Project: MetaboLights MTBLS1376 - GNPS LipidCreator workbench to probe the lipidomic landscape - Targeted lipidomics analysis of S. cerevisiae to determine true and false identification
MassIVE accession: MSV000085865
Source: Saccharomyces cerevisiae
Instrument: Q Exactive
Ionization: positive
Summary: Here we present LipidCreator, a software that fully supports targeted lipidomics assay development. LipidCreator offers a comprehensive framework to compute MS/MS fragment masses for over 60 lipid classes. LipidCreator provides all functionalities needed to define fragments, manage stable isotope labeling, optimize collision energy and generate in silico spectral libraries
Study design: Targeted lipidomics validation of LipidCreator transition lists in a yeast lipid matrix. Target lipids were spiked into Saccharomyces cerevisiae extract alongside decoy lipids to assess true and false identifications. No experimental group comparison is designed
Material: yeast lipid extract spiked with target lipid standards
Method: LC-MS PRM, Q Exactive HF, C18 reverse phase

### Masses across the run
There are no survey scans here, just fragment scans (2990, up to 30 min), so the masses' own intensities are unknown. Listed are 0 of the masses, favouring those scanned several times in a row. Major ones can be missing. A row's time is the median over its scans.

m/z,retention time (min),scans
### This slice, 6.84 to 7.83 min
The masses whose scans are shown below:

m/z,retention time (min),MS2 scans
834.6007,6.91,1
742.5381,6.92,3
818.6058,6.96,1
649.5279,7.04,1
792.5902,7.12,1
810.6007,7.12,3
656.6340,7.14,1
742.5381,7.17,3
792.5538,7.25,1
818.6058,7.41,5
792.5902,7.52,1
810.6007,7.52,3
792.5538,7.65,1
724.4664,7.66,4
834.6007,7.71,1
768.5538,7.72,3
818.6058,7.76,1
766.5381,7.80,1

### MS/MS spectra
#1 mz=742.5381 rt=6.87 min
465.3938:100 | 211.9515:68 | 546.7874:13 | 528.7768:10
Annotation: Best ion formula, uncertain: C41H77NO8P+. A better scan would help confirm this. Confidence 0.73.
Peak assignments:
465.3938 = C29H53O4+

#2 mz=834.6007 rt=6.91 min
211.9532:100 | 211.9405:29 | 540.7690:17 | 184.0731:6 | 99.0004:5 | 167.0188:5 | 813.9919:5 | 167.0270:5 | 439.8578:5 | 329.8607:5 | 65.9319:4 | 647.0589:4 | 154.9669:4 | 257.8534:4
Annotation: Best ion formula, uncertain: C48H85NO8P+. Some main peaks are unassigned, so the spectrum may be mixed.

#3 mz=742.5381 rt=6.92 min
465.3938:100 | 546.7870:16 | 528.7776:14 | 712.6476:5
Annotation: Best ion formula, uncertain: C41H77NO8P+. A better scan would help confirm this. Confidence 0.73.
Peak assignments:
465.3938 = C29H53O4+

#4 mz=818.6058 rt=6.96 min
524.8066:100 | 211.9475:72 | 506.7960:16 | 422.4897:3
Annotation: Best ion formula, uncertain: C48H85NO7P+. This spectrum alone may not be enough to confirm it. Some main peaks are unassigned, so the spectrum may be mixed.

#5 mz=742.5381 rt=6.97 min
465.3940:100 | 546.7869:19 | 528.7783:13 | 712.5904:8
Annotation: Best ion formula, uncertain: C41H77NO8P+. A better scan would help confirm this. Confidence 0.73.
Peak assignments:
465.3940 = C29H53O4+

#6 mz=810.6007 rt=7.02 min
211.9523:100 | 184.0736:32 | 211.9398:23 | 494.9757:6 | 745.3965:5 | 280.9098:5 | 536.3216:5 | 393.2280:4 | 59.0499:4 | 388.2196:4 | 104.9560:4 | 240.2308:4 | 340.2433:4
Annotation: Ion formula C46H85NO8P+; adduct and structure open. Some main peaks are unassigned, so the spectrum may be mixed.

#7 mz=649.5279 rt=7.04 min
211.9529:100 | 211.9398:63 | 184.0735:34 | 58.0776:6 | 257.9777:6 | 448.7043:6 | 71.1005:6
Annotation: Best ion formula, uncertain: C35H74N2O6P+. Some main peaks are unassigned, so the spectrum may be mixed.

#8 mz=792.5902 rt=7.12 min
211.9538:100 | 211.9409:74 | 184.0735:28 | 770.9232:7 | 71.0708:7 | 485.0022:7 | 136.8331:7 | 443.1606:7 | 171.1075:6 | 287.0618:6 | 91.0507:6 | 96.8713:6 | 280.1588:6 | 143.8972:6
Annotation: Best ion formula, uncertain: C46H83NO7P+. Some main peaks are unassigned, so the spectrum may be mixed.

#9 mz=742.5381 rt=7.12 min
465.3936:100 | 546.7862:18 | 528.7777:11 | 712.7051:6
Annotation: Tentative formulas, best first: C41H77NO8P+, score 0.18. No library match.

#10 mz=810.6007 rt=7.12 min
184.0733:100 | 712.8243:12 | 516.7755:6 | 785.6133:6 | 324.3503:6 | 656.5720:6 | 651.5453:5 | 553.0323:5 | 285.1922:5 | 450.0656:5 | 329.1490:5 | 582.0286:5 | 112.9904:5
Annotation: phosphatidylcholine; PC 38:4; C46H84NO8P; [M+H]+.
Peak assignments:
184.0733 = C5H15NO4P+

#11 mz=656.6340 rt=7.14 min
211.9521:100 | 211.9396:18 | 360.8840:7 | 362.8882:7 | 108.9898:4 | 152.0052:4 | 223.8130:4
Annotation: Reads as inorganic or metal-containing ion. Confidence 0.65.

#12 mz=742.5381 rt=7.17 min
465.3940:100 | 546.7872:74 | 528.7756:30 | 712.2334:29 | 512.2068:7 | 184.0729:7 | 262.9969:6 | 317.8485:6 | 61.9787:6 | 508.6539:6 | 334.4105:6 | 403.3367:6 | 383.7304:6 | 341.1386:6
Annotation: Best ion formula, uncertain: C41H77NO8P+. This spectrum alone may not be enough to confirm it. Some main peaks are unassigned, so the spectrum may be mixed.

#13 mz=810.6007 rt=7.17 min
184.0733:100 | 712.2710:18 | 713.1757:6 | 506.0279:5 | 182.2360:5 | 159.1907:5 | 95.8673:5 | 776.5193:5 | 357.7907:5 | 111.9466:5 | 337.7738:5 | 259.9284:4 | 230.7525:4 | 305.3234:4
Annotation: Fragments are those of a phosphatidylcholine. Mass fits PC 38:4, C46H84NO8P, as [M+H]+.
Peak assignments:
184.0733 = C5H15NO4P+

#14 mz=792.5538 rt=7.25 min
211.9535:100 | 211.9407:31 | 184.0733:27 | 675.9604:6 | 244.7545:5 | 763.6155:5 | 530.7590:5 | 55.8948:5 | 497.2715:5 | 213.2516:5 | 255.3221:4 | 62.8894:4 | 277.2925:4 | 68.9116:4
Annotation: Best ion formula, uncertain: C45H79NO8P+. A better scan would help confirm this. Some main peaks are unassigned, so the spectrum may be mixed.

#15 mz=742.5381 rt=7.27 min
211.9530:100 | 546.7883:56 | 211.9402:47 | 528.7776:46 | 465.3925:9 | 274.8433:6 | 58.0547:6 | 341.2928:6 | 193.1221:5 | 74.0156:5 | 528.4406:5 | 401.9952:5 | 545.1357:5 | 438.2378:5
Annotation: Best ion formula, uncertain: C41H77NO8P+. A better scan would help confirm this. Some main peaks are unassigned, so the spectrum may be mixed.

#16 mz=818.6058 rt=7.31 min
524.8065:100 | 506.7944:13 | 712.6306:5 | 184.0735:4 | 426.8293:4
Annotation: Best ion formula, uncertain: C48H85NO7P+. This spectrum alone may not be enough to confirm it. Some main peaks are unassigned, so the spectrum may be mixed.

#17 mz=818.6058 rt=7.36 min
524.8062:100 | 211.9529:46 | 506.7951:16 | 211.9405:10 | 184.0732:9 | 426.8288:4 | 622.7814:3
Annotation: Best ion formula, uncertain: C48H85NO7P+. This spectrum alone may not be enough to confirm it. Some main peaks are unassigned, so the spectrum may be mixed.

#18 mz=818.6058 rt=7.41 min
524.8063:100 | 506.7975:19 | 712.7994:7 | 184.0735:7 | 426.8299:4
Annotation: Best ion formula, uncertain: C48H85NO7P+. This spectrum alone may not be enough to confirm it. Some main peaks are unassigned, so the spectrum may be mixed.

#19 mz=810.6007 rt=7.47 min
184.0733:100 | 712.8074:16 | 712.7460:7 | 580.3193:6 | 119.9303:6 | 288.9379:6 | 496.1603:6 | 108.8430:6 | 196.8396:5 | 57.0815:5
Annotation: [M+H]+ of PC 38:4, C46H84NO8P (rule-based lipid annotation).
Peak assignments:
184.0733 = C5H15NO4P+

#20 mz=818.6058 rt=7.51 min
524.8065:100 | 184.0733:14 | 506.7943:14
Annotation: Best ion formula, uncertain: C48H85NO7P+. This spectrum alone may not be enough to confirm it. Some main peaks are unassigned, so the spectrum may be mixed.

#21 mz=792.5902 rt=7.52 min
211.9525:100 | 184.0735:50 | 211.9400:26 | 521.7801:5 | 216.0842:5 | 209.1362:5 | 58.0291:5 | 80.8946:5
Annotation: Best ion formula, uncertain: C46H83NO7P+. This ion alone may not settle the call. Some main peaks are unassigned, so the spectrum may be mixed.

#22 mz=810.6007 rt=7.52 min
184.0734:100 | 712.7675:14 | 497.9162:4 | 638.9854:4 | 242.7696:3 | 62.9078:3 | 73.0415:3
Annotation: phosphatidylcholine; PC 38:4; C46H84NO8P; [M+H]+.
Peak assignments:
184.0734 = C5H15NO4P+

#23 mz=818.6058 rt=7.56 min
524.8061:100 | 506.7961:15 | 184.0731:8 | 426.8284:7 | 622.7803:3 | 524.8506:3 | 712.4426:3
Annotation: Best ion formula, uncertain: C48H85NO7P+. This spectrum alone may not be enough to confirm it. Some main peaks are unassigned, so the spectrum may be mixed.

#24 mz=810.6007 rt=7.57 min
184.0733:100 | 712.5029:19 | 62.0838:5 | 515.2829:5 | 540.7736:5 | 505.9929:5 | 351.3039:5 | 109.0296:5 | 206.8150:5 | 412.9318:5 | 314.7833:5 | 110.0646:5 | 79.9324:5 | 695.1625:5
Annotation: Fragments are those of a phosphatidylcholine. Mass fits PC 38:4, C46H84NO8P, as [M+H]+.
Peak assignments:
184.0733 = C5H15NO4P+
351.3039 = C26H39+
712.5029 = C40H73O8P+•

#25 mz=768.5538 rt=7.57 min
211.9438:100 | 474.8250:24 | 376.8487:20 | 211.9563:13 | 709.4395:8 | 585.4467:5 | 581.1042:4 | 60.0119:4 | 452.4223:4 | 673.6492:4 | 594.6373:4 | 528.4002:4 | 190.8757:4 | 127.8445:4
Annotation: Best ion formula, uncertain: C43H79NO8P+. A better scan would help confirm this. Some main peaks are unassigned, so the spectrum may be mixed.

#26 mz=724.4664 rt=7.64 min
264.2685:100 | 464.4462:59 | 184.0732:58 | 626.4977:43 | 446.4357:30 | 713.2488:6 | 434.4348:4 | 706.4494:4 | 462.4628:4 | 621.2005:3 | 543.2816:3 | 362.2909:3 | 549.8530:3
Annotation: Tentative formulas, best first: C36H70NO11S+, score 0.34. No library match.

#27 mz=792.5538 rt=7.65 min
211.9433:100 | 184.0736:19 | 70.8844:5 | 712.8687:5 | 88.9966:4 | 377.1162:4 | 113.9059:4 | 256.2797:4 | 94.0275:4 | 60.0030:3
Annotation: Best ion formula, uncertain: C45H79NO8P+. Some main peaks are unassigned, so the spectrum may be mixed.

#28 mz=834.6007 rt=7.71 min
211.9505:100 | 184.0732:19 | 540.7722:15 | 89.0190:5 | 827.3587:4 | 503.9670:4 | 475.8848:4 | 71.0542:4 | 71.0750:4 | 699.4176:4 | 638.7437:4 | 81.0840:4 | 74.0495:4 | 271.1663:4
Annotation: Ion formula C48H85NO8P+; adduct and structure open. Some main peaks are unassigned, so the spectrum may be mixed.

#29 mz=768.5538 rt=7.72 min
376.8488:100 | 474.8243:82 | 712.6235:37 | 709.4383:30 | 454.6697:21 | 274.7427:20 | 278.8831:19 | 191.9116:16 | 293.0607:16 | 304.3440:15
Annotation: Best ion formula, uncertain: C43H79NO8P+.

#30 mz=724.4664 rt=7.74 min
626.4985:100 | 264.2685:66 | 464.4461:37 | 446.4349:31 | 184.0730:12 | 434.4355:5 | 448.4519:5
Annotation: Likely the lipid SHexCer 30:1;O2 (C36H69NO11S, [M+H]+). Confidence 0.76.
Peak assignments:
264.2685 = C18H34N+
434.4355 = C29H56NO+
446.4349 = C30H56NO+
448.4519 = C30H58NO+
464.4461 = C30H58NO2+
626.4985 = C36H68NO7+ loss of H2O4S

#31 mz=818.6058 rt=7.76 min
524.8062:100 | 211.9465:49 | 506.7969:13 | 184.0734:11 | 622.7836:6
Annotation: Best ion formula, uncertain: C48H85NO7P+. This spectrum alone may not be enough to confirm it. Some main peaks are unassigned, so the spectrum may be mixed.

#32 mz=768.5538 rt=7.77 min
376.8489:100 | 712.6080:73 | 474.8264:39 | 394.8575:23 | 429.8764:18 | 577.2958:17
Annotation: Best ion formula, uncertain: C43H79NO8P+. A better scan would help confirm this.

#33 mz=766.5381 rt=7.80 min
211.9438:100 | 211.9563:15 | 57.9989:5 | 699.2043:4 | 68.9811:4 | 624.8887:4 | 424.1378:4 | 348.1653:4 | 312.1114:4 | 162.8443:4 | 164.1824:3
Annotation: Best ion formula, uncertain: C43H77NO8P+. Some main peaks are unassigned, so the spectrum may be mixed.

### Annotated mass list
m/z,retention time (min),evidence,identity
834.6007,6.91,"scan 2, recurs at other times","tentatively C48H85NO8P+ (the spectrum may be mixed) (perhaps background, or a peak's tail)"
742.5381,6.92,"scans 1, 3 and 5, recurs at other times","tentatively C41H77NO8P+ (perhaps background, or a peak's tail)"
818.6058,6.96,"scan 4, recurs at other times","tentatively C48H85NO7P+ (the spectrum may be mixed) (perhaps background, or a peak's tail)"
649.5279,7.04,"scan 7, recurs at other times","tentatively C35H74N2O6P+ (the spectrum may be mixed) (perhaps background, or a peak's tail)"
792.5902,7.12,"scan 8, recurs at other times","tentatively C46H83NO7P+ (the spectrum may be mixed) (perhaps background, or a peak's tail)"
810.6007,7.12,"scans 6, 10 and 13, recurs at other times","PC 38:4, C46H84NO8P [M+H]+ (perhaps background, or a peak's tail)"
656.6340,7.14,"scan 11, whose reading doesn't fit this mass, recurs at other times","unlabelled (perhaps background, or a peak's tail)"
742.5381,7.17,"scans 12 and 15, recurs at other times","tentatively C41H77NO8P+ (the spectrum may be mixed) (perhaps background, or a peak's tail)"
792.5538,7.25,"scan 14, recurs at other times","tentatively C45H79NO8P+ (the spectrum may be mixed) (perhaps background, or a peak's tail)"
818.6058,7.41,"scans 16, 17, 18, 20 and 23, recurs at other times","tentatively C48H85NO7P+ (the spectrum may be mixed) (perhaps background, or a peak's tail)"
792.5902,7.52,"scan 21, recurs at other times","tentatively C46H83NO7P+ (the spectrum may be mixed) (perhaps background, or a peak's tail)"
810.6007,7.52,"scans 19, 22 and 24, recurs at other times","PC 38:4, C46H84NO8P [M+H]+ (perhaps background, or a peak's tail)"
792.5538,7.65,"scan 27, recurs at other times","tentatively C45H79NO8P+ (the spectrum may be mixed) (perhaps background, or a peak's tail)"
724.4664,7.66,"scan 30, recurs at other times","likely SHexCer 30:1;O2, C36H69NO11S [M+H]+ (perhaps background, or a peak's tail)"
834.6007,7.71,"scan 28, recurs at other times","probably C48H85NO8P+ (the spectrum may be mixed) (perhaps background, or a peak's tail)"
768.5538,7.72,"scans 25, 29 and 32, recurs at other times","tentatively C43H79NO8P+ (the spectrum may be mixed) (perhaps background, or a peak's tail)"
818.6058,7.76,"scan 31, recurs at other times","tentatively C48H85NO7P+ (the spectrum may be mixed) (perhaps background, or a peak's tail)"
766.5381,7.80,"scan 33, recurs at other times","tentatively C43H77NO8P+ (the spectrum may be mixed) (perhaps background, or a peak's tail)"